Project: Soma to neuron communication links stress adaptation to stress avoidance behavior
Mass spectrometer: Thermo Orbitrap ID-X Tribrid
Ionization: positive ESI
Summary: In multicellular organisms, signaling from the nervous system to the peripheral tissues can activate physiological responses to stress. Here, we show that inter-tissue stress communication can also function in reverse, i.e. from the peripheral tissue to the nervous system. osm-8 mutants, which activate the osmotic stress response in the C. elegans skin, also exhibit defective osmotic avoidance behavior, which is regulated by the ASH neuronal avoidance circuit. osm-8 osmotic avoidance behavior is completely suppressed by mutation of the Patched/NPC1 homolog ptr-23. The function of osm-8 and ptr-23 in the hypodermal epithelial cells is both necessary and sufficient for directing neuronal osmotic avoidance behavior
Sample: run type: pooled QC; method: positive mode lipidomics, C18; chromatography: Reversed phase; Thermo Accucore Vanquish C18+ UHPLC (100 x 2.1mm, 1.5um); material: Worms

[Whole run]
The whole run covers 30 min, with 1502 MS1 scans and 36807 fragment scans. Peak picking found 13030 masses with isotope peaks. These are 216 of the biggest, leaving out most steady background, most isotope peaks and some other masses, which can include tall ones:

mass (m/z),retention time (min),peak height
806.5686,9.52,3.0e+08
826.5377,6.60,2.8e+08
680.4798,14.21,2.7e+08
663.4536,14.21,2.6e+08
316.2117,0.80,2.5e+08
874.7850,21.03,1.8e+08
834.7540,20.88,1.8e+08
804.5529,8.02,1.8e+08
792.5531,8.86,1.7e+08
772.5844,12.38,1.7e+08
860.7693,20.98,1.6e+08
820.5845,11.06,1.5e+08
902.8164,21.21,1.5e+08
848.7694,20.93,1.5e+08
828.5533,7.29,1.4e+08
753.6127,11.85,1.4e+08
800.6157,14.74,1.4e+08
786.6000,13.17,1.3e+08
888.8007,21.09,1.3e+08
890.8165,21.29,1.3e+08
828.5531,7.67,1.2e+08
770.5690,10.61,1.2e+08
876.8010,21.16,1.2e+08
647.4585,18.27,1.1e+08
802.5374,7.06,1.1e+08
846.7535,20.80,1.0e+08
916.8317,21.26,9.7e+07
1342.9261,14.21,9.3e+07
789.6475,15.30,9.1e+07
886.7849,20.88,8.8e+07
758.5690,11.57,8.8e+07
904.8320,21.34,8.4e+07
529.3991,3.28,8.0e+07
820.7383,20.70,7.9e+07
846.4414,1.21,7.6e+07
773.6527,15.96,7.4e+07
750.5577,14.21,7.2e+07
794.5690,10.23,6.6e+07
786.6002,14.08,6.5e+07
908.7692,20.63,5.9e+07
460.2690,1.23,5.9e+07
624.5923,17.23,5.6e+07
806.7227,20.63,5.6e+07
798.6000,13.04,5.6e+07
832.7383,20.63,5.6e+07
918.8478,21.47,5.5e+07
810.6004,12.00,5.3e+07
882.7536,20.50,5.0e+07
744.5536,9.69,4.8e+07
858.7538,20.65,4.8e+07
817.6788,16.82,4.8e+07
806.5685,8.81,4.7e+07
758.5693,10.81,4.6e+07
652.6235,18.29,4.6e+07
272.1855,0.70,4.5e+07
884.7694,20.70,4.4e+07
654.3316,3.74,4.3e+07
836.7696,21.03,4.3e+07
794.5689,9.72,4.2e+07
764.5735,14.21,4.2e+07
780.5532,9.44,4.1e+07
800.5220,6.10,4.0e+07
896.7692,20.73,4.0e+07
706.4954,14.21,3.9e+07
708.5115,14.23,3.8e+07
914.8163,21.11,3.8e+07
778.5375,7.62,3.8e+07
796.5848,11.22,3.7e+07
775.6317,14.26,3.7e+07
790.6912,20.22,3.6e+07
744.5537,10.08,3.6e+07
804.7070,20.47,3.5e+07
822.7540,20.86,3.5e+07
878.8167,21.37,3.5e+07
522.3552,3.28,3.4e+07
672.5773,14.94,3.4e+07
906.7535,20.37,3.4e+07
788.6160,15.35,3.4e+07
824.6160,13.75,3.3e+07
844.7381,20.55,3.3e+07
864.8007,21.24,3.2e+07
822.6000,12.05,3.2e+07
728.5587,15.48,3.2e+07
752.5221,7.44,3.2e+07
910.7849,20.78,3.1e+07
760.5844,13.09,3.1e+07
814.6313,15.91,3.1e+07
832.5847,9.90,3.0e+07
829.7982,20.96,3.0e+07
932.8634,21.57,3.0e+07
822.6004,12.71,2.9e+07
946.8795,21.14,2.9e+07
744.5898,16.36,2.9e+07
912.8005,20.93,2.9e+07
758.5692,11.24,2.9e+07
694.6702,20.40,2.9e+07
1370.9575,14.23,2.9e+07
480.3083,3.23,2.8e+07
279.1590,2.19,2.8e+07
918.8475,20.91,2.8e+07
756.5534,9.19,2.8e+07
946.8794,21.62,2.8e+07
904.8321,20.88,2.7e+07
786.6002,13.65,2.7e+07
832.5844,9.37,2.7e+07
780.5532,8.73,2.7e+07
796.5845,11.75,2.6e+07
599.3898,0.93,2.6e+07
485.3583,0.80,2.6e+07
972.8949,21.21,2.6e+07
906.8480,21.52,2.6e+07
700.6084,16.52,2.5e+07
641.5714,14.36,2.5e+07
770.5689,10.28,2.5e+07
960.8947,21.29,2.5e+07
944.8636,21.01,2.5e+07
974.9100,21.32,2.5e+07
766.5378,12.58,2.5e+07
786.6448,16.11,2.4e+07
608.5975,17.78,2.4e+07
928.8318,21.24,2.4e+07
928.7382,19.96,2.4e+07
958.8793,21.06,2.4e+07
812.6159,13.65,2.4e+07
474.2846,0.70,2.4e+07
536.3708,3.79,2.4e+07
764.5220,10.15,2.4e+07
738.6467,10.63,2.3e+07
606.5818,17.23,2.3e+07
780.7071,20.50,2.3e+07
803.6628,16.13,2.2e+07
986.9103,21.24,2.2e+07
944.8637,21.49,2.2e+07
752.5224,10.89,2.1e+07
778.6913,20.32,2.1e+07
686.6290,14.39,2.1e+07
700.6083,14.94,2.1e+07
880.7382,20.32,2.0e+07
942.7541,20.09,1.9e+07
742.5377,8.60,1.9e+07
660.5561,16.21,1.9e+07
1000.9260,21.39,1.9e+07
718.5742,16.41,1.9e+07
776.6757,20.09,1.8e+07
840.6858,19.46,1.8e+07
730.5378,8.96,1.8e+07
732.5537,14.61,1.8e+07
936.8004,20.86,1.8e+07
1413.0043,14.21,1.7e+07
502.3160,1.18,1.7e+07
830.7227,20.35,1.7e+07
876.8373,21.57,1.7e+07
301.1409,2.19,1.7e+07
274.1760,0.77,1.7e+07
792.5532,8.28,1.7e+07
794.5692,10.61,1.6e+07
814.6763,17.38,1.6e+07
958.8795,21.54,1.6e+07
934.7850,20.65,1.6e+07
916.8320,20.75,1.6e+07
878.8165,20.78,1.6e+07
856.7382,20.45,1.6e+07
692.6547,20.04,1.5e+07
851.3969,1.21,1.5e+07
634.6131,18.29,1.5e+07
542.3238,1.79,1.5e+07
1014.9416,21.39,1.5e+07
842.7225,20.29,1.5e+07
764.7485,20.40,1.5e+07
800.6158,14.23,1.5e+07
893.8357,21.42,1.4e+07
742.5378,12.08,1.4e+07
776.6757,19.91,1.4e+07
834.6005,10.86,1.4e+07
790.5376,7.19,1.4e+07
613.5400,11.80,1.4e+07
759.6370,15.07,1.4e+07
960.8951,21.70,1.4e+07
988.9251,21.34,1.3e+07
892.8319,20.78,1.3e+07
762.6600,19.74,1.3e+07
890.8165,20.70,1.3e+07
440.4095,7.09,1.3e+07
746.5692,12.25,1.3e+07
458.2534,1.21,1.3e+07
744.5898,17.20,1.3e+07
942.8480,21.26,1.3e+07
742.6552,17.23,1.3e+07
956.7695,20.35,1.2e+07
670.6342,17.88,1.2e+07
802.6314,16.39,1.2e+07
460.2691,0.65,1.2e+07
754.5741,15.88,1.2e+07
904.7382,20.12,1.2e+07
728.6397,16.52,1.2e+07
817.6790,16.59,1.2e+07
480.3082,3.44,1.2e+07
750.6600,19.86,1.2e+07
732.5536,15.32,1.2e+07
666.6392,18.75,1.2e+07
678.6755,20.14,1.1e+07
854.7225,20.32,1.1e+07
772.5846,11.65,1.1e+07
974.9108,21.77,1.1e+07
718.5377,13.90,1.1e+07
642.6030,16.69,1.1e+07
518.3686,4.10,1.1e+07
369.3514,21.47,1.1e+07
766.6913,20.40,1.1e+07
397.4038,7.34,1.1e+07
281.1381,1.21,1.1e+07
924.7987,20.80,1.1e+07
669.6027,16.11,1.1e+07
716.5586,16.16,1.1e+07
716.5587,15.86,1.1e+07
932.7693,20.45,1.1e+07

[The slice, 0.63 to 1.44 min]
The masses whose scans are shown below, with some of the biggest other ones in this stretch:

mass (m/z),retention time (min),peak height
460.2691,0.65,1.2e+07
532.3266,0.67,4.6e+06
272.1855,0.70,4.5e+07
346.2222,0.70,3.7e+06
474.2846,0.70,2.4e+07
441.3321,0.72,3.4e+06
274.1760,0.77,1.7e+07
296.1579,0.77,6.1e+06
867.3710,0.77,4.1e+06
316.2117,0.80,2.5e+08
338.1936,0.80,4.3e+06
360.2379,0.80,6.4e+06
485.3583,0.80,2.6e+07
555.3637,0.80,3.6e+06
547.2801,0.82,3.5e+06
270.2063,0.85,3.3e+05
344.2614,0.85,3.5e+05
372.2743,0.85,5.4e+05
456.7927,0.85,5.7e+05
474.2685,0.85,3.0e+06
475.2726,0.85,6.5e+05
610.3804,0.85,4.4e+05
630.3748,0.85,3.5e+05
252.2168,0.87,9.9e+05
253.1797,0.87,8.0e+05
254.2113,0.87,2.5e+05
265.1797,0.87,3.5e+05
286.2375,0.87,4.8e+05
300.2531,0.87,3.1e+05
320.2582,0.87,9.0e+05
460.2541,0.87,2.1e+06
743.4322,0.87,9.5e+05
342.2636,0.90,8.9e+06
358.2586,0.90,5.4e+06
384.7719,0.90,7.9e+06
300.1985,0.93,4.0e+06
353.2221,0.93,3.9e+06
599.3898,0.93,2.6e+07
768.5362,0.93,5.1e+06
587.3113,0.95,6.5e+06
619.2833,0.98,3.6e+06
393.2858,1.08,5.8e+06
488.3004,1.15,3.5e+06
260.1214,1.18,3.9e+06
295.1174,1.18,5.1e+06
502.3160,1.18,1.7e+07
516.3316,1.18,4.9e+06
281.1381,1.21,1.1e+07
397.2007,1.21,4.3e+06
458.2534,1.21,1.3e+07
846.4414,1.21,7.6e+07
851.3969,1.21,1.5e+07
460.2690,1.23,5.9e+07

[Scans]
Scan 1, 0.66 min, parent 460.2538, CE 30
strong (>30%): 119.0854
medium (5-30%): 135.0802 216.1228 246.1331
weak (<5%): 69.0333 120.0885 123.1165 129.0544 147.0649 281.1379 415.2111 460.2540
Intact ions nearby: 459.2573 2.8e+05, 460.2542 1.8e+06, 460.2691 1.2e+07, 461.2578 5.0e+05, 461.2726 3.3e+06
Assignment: Formula candidates: C22H38NO9+ 0.88. Under C22H38NO9+: assigned ions: 246.1331 C11H20NO5+, 216.1228 C10H18NO4+, 135.0802 C9H11O+, 119.0854 C9H11+. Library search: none. The spectrum may be mixed.

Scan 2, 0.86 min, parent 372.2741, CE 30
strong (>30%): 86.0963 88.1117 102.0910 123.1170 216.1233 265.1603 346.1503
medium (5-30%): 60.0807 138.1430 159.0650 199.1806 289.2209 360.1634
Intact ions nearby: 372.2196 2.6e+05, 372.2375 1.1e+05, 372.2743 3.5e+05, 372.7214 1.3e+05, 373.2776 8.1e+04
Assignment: Low-mass fragments fit 159.0650 C7H11O4+, 123.1170 C9H15+, 102.0910 C5H12NO+, 88.1117 C5H14N+, 86.0963 C5H12N+, 60.0807 C3H10N+. Often a marker: 86.0963 (leucine or isoleucine immonium); isomers are possible. Formula: undetermined. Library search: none. The spectrum may be mixed.

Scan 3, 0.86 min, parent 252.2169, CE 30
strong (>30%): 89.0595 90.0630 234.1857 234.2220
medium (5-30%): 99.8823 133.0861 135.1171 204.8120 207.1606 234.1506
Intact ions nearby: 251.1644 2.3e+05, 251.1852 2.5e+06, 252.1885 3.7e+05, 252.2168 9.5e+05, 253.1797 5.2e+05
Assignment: Formula: undetermined. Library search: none.

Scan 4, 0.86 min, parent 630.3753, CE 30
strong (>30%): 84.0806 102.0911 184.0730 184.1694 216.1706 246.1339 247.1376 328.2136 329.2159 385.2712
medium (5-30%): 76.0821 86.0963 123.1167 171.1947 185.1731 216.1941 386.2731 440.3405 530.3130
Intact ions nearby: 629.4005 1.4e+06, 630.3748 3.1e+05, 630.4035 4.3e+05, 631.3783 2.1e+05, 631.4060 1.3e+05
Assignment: Low-mass fragments fit 123.1167 C9H15+, 102.0911 C5H12NO+, 86.0963 C5H12N+, 84.0806 C5H10N+. Often a marker: 84.0806 (lysine or pipecolate immonium); isomers are possible. Formula: undetermined. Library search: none. The spectrum may be mixed.

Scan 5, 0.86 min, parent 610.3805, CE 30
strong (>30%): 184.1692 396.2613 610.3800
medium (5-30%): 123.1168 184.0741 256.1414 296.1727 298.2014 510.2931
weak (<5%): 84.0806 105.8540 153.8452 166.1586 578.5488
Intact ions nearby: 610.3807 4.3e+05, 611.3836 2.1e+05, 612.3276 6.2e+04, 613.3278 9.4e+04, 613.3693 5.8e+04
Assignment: Low-mass fragments fit 166.1586 C11H20N+, 123.1168 C9H15+, 84.0806 C5H10N+. Formula: undetermined. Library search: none.

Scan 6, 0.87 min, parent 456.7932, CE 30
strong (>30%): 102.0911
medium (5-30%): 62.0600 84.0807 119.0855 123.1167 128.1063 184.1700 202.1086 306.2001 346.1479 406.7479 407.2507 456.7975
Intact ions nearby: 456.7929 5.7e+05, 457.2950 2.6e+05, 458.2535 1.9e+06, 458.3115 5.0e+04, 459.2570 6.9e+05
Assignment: Low-mass fragments fit 128.1063 C7H14NO+, 123.1167 C9H15+, 119.0855 C9H11+, 102.0911 C5H12NO+, 84.0807 C5H10N+, 62.0600 C2H8NO+. Formula: undetermined. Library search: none.

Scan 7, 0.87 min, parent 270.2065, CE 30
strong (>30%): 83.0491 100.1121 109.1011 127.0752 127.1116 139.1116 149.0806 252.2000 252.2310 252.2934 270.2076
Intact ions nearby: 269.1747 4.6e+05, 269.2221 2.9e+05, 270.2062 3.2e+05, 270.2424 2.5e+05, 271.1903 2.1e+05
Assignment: Best ion formula, uncertain: C15H28NO3+. A better scan would help confirm this. The spectrum may be mixed.
Annotated peaks:
- 83.0491 C5H7O+
- 100.1121 C6H14N+
- 109.1011 C8H13+
- 127.0752 C7H11O2+
- 127.1116 C8H15O+
- 139.1116 C9H15O+
- 270.2076 precursor

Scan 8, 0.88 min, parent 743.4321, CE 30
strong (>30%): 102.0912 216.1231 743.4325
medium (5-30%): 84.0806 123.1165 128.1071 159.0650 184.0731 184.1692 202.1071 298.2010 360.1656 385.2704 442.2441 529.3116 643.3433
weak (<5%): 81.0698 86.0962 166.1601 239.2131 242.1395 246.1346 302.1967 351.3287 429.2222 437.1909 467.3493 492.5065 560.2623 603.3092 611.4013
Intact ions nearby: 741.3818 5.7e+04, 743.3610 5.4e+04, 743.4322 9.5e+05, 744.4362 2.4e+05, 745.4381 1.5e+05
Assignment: Low-mass fragments fit 159.0650 C7H11O4+, 128.1071 C7H14NO+, 123.1165 C9H15+, 102.0912 C5H12NO+, 86.0962 C5H12N+, 84.0806 C5H10N+. Formula: undetermined. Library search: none.

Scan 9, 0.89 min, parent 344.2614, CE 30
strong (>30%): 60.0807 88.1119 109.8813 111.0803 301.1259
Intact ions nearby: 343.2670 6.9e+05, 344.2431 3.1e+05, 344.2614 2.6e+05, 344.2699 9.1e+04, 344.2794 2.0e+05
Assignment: Best ion formula, uncertain: C19H36NO4+. The selected precursor is its M+2 isotope peak. The spectrum may be mixed.

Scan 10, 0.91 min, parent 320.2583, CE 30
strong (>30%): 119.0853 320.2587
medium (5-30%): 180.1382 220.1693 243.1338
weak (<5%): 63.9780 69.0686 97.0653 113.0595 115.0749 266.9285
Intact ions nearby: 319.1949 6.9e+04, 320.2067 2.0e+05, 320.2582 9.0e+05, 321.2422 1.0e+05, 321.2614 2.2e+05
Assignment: Ion C20H34NO2+, likely [M+H]+ of C20H33NO2; structure open.
Annotated peaks:
- 97.0653 C6H9O+
- 113.0595 C6H9O2+
- 115.0749 C6H11O2+
- 119.0853 C9H11+
- 180.1382 C11H18NO+
- 220.1693 C14H22NO+
- 320.2587 precursor

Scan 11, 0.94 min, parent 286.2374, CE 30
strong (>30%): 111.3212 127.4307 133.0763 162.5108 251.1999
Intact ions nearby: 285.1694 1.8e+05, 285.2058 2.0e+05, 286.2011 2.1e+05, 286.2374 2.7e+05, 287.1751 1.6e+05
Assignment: Ion formula C16H32NO3+; adduct and structure open. A better scan would help confirm this. Much of the strong signal is not assigned to this ion. The spectrum may be mixed.

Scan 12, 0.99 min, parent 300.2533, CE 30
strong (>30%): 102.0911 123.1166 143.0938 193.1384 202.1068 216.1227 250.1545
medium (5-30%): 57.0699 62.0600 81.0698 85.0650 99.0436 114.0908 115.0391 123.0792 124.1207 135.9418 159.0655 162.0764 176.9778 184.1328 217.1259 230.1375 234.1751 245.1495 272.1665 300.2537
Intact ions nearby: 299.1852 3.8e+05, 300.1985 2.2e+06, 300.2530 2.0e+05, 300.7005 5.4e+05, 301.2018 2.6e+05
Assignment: Best ion formula, uncertain: C17H34NO3+. A better scan would help confirm this. The spectrum may be mixed.

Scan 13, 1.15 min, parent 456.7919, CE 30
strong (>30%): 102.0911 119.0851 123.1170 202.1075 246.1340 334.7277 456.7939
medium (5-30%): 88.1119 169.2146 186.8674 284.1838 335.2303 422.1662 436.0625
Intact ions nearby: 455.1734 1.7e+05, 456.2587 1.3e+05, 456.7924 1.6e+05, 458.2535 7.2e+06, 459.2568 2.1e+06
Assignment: Low-mass fragments fit 123.1170 C9H15+, 119.0851 C9H11+, 102.0911 C5H12NO+, 88.1119 C5H14N+. Formula: undetermined. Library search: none.

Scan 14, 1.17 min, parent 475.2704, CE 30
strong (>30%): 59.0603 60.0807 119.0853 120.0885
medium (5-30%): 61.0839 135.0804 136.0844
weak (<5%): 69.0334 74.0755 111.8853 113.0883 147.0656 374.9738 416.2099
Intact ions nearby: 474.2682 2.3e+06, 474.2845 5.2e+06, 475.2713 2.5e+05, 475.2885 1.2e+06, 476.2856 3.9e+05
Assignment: Low-mass fragments fit 135.0804 C9H11O+, 119.0853 C9H11+, 60.0807 C3H10N+, 59.0603 C2H7N2+. Formula: undetermined. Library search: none. The spectrum may be mixed.

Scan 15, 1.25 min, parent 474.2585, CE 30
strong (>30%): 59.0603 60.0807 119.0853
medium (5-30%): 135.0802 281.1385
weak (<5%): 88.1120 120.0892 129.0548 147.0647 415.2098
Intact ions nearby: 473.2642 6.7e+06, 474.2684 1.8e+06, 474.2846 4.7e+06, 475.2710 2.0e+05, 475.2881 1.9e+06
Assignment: Low-mass fragments fit 135.0802 C9H11O+, 119.0853 C9H11+, 60.0807 C3H10N+, 59.0603 C2H7N2+. Formula: undetermined. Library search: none.

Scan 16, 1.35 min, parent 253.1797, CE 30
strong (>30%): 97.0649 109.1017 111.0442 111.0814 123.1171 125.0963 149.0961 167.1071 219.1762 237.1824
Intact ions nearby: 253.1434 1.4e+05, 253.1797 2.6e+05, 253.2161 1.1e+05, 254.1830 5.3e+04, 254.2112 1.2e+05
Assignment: Ion formula C15H25O3+; adduct and structure open.
Structure candidates for C15H24O3 [M+H]+, most likely first:
- 0.29 Uvidin A, CC1(C)CCCC2(C)C1C(=O)C1OC1(C)C2CO
- 0.71 something else
Annotated peaks:
- 97.0649 C6H9O+
- 109.1017 C8H13+
- 111.0442 C6H7O2+
- 123.1171 C9H15+
- 125.0963 C8H13O+
- 149.0961 C10H13O+
- 167.1071 C10H15O2+

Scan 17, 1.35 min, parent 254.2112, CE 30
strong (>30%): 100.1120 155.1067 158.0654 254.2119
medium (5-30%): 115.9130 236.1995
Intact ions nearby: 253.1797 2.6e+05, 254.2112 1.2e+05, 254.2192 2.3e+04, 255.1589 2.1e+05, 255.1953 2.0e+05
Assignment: Ion formula C15H28NO2+; adduct and structure open.
Annotated peaks:
- 100.1120 C6H14N+
- 155.1067 C9H15O2+
- 236.1995 C15H26NO+
- 254.2119 precursor

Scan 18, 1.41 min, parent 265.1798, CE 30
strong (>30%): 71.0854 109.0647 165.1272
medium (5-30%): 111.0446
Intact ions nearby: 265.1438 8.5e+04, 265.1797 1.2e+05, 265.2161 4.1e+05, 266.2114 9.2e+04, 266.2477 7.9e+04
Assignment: Ion formula C16H25O3+; adduct and structure open.
Annotated peaks:
- 71.0854 C5H11+
- 109.0647 C7H9O+
- 111.0446 C6H7O2+
- 165.1272 C11H17O+

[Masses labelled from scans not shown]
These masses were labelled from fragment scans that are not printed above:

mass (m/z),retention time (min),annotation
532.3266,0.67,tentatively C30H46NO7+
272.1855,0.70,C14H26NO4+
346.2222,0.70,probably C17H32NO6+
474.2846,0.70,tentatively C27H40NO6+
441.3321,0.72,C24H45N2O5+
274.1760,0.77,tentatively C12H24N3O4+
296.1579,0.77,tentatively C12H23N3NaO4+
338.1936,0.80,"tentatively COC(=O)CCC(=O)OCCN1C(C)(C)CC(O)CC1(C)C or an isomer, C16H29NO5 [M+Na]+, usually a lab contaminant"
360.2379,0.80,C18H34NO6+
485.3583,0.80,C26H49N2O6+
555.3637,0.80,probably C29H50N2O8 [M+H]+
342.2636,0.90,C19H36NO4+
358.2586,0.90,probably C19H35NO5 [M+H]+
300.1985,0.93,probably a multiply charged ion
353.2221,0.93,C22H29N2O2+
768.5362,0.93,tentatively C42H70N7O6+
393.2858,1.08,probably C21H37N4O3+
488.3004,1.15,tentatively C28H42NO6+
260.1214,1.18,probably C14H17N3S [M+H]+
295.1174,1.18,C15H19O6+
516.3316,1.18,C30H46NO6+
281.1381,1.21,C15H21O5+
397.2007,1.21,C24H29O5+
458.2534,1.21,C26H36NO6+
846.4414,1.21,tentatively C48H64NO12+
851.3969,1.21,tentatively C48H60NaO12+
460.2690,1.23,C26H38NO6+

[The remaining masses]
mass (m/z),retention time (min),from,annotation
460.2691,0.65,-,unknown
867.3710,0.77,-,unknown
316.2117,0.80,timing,"probably [M+H]+ of the molecule that gives 338.1936 (tentatively COC(=O)CCC(=O)OCCN1C(C)(C)CC(O)CC1(C)C or an isomer), usually a lab contaminant"
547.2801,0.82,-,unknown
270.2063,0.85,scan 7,tentatively C15H28NO3+ (the spectrum may be mixed)
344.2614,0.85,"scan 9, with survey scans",probably an isotope peak of 342.2636
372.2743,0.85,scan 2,unknown
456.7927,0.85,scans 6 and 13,unknown
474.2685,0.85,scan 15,unknown
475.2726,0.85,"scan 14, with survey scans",probably an isotope peak of 474.2685
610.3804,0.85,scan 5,unknown
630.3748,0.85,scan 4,unknown
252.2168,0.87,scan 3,unknown
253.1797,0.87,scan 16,C15H25O3+
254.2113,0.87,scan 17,C15H28NO2+
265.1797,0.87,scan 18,C16H25O3+
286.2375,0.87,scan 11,probably C16H32NO3+ (the spectrum may be mixed)
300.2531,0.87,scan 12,tentatively C17H34NO3+ (the spectrum may be mixed)
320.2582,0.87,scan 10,probably C20H33NO2 [M+H]+
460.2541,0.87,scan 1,unknown
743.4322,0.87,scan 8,unknown
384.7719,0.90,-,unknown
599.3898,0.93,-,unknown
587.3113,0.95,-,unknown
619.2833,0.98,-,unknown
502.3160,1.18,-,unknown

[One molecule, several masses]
- At 0.80 min, 2 masses probably come from one molecule, tentatively COC(=O)CCC(=O)OCCN1C(C)(C)CC(O)CC1(C)C or an isomer (C16H29NO5), usually a lab contaminant: 338.1936 [M+Na]+ and 316.2117 [M+H]+.